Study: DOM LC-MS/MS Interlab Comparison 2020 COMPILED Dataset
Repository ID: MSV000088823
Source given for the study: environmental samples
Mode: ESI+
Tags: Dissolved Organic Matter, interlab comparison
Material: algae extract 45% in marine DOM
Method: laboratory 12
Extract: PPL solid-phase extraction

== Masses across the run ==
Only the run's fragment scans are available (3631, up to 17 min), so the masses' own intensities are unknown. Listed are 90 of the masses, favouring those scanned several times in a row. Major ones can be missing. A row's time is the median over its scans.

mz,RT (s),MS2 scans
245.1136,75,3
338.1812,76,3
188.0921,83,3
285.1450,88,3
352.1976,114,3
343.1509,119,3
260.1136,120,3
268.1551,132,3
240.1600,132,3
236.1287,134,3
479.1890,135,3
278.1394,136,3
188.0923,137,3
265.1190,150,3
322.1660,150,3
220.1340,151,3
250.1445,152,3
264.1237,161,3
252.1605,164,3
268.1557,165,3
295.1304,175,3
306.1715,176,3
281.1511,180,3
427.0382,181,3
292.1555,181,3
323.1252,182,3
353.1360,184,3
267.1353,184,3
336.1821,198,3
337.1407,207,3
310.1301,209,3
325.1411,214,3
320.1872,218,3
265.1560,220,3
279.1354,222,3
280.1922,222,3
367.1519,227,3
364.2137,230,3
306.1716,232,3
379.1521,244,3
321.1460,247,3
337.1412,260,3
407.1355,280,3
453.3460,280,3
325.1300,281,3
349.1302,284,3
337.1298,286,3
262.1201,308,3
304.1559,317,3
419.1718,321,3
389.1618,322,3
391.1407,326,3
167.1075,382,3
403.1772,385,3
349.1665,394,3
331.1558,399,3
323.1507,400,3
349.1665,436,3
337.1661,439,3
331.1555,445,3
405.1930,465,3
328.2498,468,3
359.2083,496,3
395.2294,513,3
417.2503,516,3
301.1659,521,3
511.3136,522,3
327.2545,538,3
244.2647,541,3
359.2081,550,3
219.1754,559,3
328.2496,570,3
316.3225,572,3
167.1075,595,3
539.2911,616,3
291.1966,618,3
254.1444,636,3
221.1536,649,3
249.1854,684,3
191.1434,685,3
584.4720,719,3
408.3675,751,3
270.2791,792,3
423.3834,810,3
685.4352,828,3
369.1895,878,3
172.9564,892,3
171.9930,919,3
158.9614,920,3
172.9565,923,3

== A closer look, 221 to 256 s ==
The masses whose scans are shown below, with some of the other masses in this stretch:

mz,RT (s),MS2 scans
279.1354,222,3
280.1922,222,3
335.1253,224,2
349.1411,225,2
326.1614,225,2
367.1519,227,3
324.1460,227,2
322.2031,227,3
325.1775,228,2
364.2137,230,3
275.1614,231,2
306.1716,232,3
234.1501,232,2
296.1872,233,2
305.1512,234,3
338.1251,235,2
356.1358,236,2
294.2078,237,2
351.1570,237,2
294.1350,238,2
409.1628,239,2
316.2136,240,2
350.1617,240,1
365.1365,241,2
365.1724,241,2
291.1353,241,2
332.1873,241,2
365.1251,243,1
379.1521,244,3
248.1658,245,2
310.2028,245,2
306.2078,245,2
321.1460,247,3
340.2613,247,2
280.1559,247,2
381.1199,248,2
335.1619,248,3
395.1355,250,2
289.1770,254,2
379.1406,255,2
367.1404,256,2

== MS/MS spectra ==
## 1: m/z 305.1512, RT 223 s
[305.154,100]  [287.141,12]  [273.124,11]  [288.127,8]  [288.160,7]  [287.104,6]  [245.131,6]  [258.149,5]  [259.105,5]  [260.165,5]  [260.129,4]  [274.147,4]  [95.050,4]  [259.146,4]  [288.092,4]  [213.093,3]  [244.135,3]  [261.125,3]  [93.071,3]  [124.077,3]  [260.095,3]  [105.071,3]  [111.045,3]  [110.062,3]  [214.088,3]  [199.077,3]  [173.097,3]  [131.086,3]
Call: Losses from the precursor: H2O to 287.141, CH4O to 273.124, CH3NO to 260.129, C2H4O2 to 245.131. Fragments with one fitting formula: 131.086 C10H11+, 124.077 C7H10NO+, 111.045 C6H7O2+, 110.062 C6H8NO+, 105.071 C8H9+, 95.050 C6H7O+, 93.071 C7H9+. No confident formula. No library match.

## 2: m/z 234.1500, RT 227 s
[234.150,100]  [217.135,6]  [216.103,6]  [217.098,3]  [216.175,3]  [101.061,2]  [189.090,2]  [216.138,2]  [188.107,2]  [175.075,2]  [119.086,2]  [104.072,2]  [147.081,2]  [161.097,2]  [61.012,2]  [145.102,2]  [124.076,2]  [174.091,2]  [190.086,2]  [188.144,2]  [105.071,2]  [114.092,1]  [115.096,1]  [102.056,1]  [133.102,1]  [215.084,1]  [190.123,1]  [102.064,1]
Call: Ion formula probably C14H20NO2+.

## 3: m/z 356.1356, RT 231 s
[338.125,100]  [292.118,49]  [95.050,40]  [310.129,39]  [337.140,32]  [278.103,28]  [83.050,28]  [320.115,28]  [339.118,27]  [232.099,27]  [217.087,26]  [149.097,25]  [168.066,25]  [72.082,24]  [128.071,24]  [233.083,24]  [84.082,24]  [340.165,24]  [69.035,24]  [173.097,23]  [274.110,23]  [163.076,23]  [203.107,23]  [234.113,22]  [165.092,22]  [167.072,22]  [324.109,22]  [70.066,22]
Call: Ion C16H22NO8+, likely [M+H]+ of C16H21NO8; structure open. Confidence 0.84.
Fragment ions: m/z 338.125 C16H20NO7+ (H2O lost) | m/z 324.109 C15H18NO7+ (CH4O lost) | m/z 320.115 C16H18NO6+ (2 H2O lost) | m/z 310.129 C15H20NO6+ (CH2O2 lost) | m/z 292.118 C15H18NO5+ (CH2O2 + H2O lost) | m/z 278.103 C14H16NO5+ (C2H6O3 lost) | m/z 274.110 C15H16NO4+ | m/z 234.113 C13H16NO3+ | m/z 233.083 C13H13O4+ | m/z 232.099 C13H14NO3+ | m/z 217.087 C13H13O3+ | m/z 203.107 C13H15O2+ | m/z 173.097 C12H13O+ | m/z 168.066 C8H10NO3+ | m/z 167.072 C9H11O3+ | m/z 165.092 C10H13O2+ | m/z 163.076 C10H11O2+ | m/z 149.097 C10H13O+ | m/z 128.071 C6H10NO2+ | m/z 95.050 C6H7O+ | m/z 84.082 C5H10N+ | m/z 83.050 C5H7O+ | m/z 72.082 C4H10N+ | m/z 70.066 C4H8N+ | m/z 69.035 C4H5O+

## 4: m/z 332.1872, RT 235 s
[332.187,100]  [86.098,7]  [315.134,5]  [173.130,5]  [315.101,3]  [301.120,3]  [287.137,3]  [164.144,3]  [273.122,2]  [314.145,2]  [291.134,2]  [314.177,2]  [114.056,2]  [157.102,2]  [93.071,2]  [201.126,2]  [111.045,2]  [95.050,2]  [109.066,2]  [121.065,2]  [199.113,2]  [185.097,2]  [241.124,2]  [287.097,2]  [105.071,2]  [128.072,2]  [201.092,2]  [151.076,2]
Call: Ion formula C19H26NO4+; adduct and structure open. Confidence 0.93.
Fragment ions: m/z 332.187 C19H26NO4+ (precursor) | m/z 314.177 C19H24NO3+ (H2O lost) | m/z 241.124 C16H17O2+ (C3H9NO2 lost) | m/z 201.092 C13H13O2+ | m/z 199.113 C14H15O+ | m/z 185.097 C13H13O+ | m/z 164.144 C11H18N+ | m/z 157.102 C12H13+ | m/z 151.076 C9H11O2+ | m/z 128.072 C6H10NO2+ | m/z 121.065 C8H9O+ | m/z 114.056 C5H8NO2+ | m/z 111.045 C6H7O2+ | m/z 109.066 C7H9O+ | m/z 105.071 C8H9+ | m/z 95.050 C6H7O+ | m/z 93.071 C7H9+ | m/z 86.098 C5H12N+

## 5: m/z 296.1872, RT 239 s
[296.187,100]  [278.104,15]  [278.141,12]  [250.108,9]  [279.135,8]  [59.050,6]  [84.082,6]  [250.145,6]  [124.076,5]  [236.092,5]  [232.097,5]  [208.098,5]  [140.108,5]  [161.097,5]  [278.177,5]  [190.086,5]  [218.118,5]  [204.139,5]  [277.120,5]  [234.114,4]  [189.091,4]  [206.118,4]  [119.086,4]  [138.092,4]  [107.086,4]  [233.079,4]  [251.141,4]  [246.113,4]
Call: Ion C16H26NO4+, likely [M+H]+ of C16H25NO4; structure open. Confidence 0.74.
Fragment ions: m/z 296.187 C16H26NO4+ (precursor) | m/z 278.177 C16H24NO3+ (H2O lost) | m/z 250.145 C14H20NO3+ (C2H6O lost) | m/z 234.114 C13H16NO3+ | m/z 218.118 C13H16NO2+ | m/z 208.098 C11H14NO3+ (C5H12O lost) | m/z 206.118 C12H16NO2+ (C4H10O2 lost) | m/z 204.139 C13H18NO+ (C3H8O3 lost) | m/z 161.097 C11H13O+ | m/z 140.108 C8H14NO+ | m/z 138.092 C8H12NO+ | m/z 124.076 C7H10NO+ | m/z 119.086 C9H11+ | m/z 107.086 C8H11+ | m/z 84.082 C5H10N+ | m/z 59.050 C3H7O+

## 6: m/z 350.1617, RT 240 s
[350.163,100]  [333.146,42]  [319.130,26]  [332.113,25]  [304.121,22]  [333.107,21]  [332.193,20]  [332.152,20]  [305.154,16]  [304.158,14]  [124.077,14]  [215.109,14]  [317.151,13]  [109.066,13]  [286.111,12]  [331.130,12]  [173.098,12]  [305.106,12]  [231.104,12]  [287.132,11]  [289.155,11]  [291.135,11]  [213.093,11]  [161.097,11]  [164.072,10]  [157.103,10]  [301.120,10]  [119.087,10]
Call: Ion formula probably C18H24NO6+. This scan alone may not settle the call.

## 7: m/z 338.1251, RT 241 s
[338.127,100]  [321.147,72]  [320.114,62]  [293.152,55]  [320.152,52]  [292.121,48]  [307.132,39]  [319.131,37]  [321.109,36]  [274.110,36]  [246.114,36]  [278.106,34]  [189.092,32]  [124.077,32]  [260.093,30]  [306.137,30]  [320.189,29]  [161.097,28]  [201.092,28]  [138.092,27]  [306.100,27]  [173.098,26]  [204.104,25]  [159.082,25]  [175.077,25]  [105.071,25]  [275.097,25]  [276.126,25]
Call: Ion C16H20NO7+, likely [M+H]+ of C16H19NO7; structure open. Confidence 0.82.
Fragment ions: m/z 338.127 C16H20NO7+ (precursor) | m/z 320.114 C16H18NO6+ (H2O lost) | m/z 306.100 C15H16NO6+ (CH4O lost) | m/z 292.121 C15H18NO5+ (CH2O2 lost) | m/z 276.126 C15H18NO4+ (CH2O3 lost) | m/z 274.110 C15H16NO4+ (CH2O2 + H2O lost) | m/z 260.093 C14H14NO4+ (C2H6O3 lost) | m/z 246.114 C14H16NO3+ (C2H4O4 lost) | m/z 204.104 C12H14NO2+ | m/z 201.092 C13H13O2+ | m/z 189.092 C12H13O2+ | m/z 175.077 C11H11O2+ | m/z 173.098 C12H13O+ | m/z 161.097 C11H13O+ | m/z 159.082 C11H11O+ | m/z 138.092 C8H12NO+ | m/z 124.077 C7H10NO+ | m/z 105.071 C8H9+

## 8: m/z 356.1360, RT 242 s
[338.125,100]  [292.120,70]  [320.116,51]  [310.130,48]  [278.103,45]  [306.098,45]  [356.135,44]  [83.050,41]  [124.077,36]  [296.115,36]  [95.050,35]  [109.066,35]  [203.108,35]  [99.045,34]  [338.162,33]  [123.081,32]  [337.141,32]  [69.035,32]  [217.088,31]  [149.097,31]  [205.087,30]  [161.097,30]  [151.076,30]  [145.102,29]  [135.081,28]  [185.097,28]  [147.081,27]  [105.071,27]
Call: Ion formula probably C16H22NO8+. Confidence 0.79.
Fragment ions: m/z 356.135 C16H22NO8+ (precursor) | m/z 338.125 C16H20NO7+ (H2O lost) | m/z 320.116 C16H18NO6+ (2 H2O lost) | m/z 310.130 C15H20NO6+ (CH2O2 lost) | m/z 306.098 C15H16NO6+ | m/z 296.115 C14H18NO6+ (C2H4O2 lost) | m/z 292.120 C15H18NO5+ (CH2O2 + H2O lost) | m/z 278.103 C14H16NO5+ (C2H6O3 lost) | m/z 217.088 C13H13O3+ | m/z 205.087 C12H13O3+ | m/z 203.108 C13H15O2+ | m/z 185.097 C13H13O+ | m/z 161.097 C11H13O+ | m/z 151.076 C9H11O2+ | m/z 149.097 C10H13O+ | m/z 147.081 C10H11O+ | m/z 145.102 C11H13+ | m/z 124.077 C7H10NO+ | m/z 109.066 C7H9O+ | m/z 105.071 C8H9+ | m/z 99.045 C5H7O2+ | m/z 95.050 C6H7O+ | m/z 83.050 C5H7O+ | m/z 69.035 C4H5O+

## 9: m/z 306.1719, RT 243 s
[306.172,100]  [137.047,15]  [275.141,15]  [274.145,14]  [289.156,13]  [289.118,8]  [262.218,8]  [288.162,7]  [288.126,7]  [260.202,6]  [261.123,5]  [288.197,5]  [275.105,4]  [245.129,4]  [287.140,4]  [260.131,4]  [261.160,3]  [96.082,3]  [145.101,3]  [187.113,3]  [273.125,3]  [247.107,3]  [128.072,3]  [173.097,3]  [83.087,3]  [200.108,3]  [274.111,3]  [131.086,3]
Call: Ion formula C17H24NO4+; adduct and structure open. This scan alone may not settle the call.

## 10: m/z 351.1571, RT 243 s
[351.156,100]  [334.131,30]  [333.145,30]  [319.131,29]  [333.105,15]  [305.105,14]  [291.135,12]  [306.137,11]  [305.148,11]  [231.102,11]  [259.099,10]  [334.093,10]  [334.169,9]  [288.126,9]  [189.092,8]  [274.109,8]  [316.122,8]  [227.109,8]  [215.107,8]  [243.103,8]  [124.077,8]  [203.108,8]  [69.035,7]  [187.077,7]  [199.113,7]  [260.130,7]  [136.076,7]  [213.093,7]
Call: Ion formula probably C17H23N2O6+. Confidence 0.84.
Fragment ions: m/z 351.156 C17H23N2O6+ (precursor) | m/z 334.131 C17H20NO6+ (NH3 lost) | m/z 333.145 C17H21N2O5+ (H2O lost) | m/z 319.131 C16H19N2O5+ (CH4O lost) | m/z 305.105 C16H17O6+ (CH6N2 lost) | m/z 291.135 C15H19N2O4+ (C2H4O2 lost) | m/z 288.126 C16H18NO4+ (CH5NO2 lost) | m/z 274.109 C15H16NO4+ (C2H7NO2 lost) | m/z 260.130 C15H18NO3+ (C2H5NO3 lost) | m/z 259.099 C15H15O4+ (C2H8N2O2 lost) | m/z 243.103 C15H15O3+ | m/z 231.102 C14H15O3+ | m/z 227.109 C15H15O2+ | m/z 215.107 C14H15O2+ | m/z 213.093 C14H13O2+ | m/z 203.108 C13H15O2+ | m/z 199.113 C14H15O+ | m/z 189.092 C12H13O2+ | m/z 187.077 C12H11O2+ | m/z 136.076 C8H10NO+ | m/z 124.077 C7H10NO+ | m/z 69.035 C4H5O+
Candidates for C17H22N2O6 [M+H]+, with the chance of each: NC1C2C(CC(=O)O)OCC=C3CN4CCC1(C(=O)C(=O)O)C4CC32 0.10 | not listed 0.90

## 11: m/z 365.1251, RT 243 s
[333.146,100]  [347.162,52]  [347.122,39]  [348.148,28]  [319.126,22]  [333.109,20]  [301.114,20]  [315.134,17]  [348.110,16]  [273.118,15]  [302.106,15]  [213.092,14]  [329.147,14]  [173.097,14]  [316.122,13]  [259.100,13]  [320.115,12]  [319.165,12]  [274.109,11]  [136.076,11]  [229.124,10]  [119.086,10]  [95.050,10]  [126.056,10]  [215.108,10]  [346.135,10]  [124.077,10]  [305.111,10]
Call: Ion formula probably C18H21O8+. This scan alone may not settle the call.

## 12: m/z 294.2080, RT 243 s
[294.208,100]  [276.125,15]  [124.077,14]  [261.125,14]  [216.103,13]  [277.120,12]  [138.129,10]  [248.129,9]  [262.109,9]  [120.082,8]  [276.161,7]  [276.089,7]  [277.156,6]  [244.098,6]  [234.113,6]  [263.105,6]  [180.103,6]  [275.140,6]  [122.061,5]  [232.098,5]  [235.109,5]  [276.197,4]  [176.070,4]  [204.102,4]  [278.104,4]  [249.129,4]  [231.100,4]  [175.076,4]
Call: Ion C17H28NO3+, likely [M+H]+ of C17H27NO3; structure open.

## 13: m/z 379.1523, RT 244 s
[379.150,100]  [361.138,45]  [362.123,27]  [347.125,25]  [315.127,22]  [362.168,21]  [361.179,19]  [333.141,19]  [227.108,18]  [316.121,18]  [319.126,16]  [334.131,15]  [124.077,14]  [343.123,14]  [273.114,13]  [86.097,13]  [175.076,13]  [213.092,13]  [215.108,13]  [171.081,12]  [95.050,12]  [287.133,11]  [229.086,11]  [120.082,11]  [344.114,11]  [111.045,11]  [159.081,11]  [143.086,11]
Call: Losses from the precursor: H2O + NH3 to 344.114, CH3NO to 334.131. Fragments with one fitting formula: 143.086 C11H11+, 124.077 C7H10NO+, 120.082 C8H10N+, 111.045 C6H7O2+, 95.050 C6H7O+, 86.097 C5H12N+. Often a marker: 120.082 (phenylalanine immonium), 86.097 (leucine or isoleucine immonium); isomers are possible. No confident formula. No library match.

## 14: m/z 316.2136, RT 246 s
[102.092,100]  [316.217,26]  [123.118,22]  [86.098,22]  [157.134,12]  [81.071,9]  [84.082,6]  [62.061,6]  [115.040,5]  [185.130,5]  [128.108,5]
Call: Ion C16H30NO5+, likely [M+H]+ of C16H29NO5; structure open. Confidence 0.93. Class: Fatty Acyls.
Fragment ions: m/z 316.217 C16H30NO5+ (precursor) | m/z 128.108 C7H14NO+ | m/z 123.118 C9H15+ | m/z 115.040 C5H7O3+ | m/z 102.092 C5H12NO+ | m/z 86.098 C5H12N+ | m/z 84.082 C5H10N+ | m/z 81.071 C6H9+ | m/z 62.061 C2H8NO+
Candidates for C16H29NO5 [M+H]+, with the chance of each: COC(=O)CCC(=O)OCCN1C(C)(C)CC(O)CC1(C)C 0.10 | CC1(C)CC(OC(=O)CCCC(=O)O)CC(C)(C)N1CCO (in silico) 0.04 | COC(=O)CCC(=O)OC1CC(C)(C)N(CCO)C(C)(C)C1 (in silico) 0.04 | not listed 0.82

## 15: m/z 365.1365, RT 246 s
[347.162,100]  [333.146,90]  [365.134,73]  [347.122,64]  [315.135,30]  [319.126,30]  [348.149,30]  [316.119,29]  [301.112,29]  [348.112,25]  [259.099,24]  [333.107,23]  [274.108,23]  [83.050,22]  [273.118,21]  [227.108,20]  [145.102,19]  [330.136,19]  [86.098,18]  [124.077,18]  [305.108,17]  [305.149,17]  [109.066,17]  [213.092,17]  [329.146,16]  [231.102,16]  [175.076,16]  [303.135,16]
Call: Fragments with one fitting formula: 145.102 C11H13+, 109.066 C7H9O+, 86.098 C5H12N+, 83.050 C5H7O+. Often a marker: 86.098 (leucine or isoleucine immonium); isomers are possible. No confident formula. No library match.

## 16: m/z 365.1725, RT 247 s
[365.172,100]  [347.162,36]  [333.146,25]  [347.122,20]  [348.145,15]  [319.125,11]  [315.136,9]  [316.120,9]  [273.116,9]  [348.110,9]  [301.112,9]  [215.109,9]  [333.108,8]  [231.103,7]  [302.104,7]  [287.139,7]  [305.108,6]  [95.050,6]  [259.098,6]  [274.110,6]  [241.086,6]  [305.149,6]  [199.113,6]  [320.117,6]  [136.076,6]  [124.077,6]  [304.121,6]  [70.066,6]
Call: Ion C18H25N2O6+, likely [M+NH4]+ of C18H21NO6; structure open. Confidence 0.73.
Fragment ions: m/z 365.172 C18H25N2O6+ (precursor) | m/z 348.145 C18H22NO6+ (NH3 lost) | m/z 347.162 C18H23N2O5+ (H2O lost) | m/z 333.146 C17H21N2O5+ (CH4O lost) | m/z 316.120 C17H18NO5+ | m/z 315.136 C17H19N2O4+ | m/z 304.121 C16H18NO5+ (C2H7NO lost) | m/z 302.104 C16H16NO5+ | m/z 287.139 C13H21NO6+• | m/z 274.110 C15H16NO4+ (C3H9NO2 lost) | m/z 259.098 C15H15O4+ | m/z 241.086 C15H13O3+ | m/z 231.103 C14H15O3+ | m/z 215.109 C14H15O2+ | m/z 199.113 C14H15O+ | m/z 136.076 C8H10NO+ | m/z 124.077 C7H10NO+ | m/z 95.050 C6H7O+ | m/z 70.066 C4H8N+

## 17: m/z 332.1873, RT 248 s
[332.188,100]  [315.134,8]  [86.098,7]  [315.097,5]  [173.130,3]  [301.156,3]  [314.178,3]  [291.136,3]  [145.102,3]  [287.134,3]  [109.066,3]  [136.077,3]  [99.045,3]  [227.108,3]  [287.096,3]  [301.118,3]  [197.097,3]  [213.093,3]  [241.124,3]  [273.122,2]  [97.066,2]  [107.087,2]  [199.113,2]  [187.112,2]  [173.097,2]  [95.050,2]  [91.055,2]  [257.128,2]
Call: Ion formula probably C19H26NO4+. This scan alone may not settle the call. Confidence 0.70.
Fragment ions: m/z 332.188 C19H26NO4+ (precursor) | m/z 314.178 C19H24NO3+ (H2O lost) | m/z 241.124 C16H17O2+ (C3H9NO2 lost) | m/z 227.108 C15H15O2+ | m/z 213.093 C14H13O2+ | m/z 199.113 C14H15O+ | m/z 197.097 C14H13O+ | m/z 187.112 C13H15O+ | m/z 173.097 C12H13O+ | m/z 145.102 C11H13+ | m/z 136.077 C8H10NO+ | m/z 109.066 C7H9O+ | m/z 107.087 C8H11+ | m/z 99.045 C5H7O2+ | m/z 97.066 C6H9O+ | m/z 95.050 C6H7O+ | m/z 91.055 C7H7+ | m/z 86.098 C5H12N+

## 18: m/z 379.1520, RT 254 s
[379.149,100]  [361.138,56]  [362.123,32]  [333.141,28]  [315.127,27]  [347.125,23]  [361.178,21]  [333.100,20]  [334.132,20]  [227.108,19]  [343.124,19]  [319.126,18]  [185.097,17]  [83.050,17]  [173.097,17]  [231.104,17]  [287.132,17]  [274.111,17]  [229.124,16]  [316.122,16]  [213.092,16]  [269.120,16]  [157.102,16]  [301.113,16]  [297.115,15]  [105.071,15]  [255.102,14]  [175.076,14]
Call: Losses from the precursor: CH4O to 347.125, CH3NO to 334.132. Fragments with one fitting formula: 157.102 C12H13+, 105.071 C8H9+, 83.050 C5H7O+. No confident formula. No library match.

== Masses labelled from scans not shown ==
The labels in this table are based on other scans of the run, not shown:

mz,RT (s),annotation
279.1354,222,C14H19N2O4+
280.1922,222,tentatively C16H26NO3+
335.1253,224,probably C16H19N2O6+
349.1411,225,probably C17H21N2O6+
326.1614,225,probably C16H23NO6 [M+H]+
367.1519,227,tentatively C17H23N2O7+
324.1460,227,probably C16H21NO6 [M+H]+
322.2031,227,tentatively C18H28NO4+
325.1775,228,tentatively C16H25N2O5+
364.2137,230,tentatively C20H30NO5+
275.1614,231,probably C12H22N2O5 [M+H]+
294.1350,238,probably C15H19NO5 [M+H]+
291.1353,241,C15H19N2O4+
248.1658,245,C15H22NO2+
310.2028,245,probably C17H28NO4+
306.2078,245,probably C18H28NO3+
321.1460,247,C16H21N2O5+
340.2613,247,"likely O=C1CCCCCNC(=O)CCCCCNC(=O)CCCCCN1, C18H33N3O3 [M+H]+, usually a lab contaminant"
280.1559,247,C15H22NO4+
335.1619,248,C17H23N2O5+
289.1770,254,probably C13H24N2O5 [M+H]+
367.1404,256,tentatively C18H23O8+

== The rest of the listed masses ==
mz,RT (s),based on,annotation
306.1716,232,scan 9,probably C17H24NO4+
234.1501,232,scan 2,tentatively C14H20NO2+
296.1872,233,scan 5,probably C16H25NO4 [M+H]+
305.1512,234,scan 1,unknown
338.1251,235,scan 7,probably C16H19NO7 [M+H]+
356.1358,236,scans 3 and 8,probably C16H21NO8 [M+H]+
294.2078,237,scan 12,probably C17H27NO3 [M+H]+
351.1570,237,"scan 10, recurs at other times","tentatively C17H23N2O6+ (perhaps background, or a peak's tail)"
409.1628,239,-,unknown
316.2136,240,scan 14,probably C16H29NO5 [M+H]+
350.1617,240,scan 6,tentatively C18H24NO6+
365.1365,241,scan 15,unknown
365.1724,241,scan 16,probably C18H21NO6 [M+NH4]+
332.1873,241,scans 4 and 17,C19H26NO4+
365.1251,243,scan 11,tentatively C18H21O8+
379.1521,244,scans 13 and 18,unknown
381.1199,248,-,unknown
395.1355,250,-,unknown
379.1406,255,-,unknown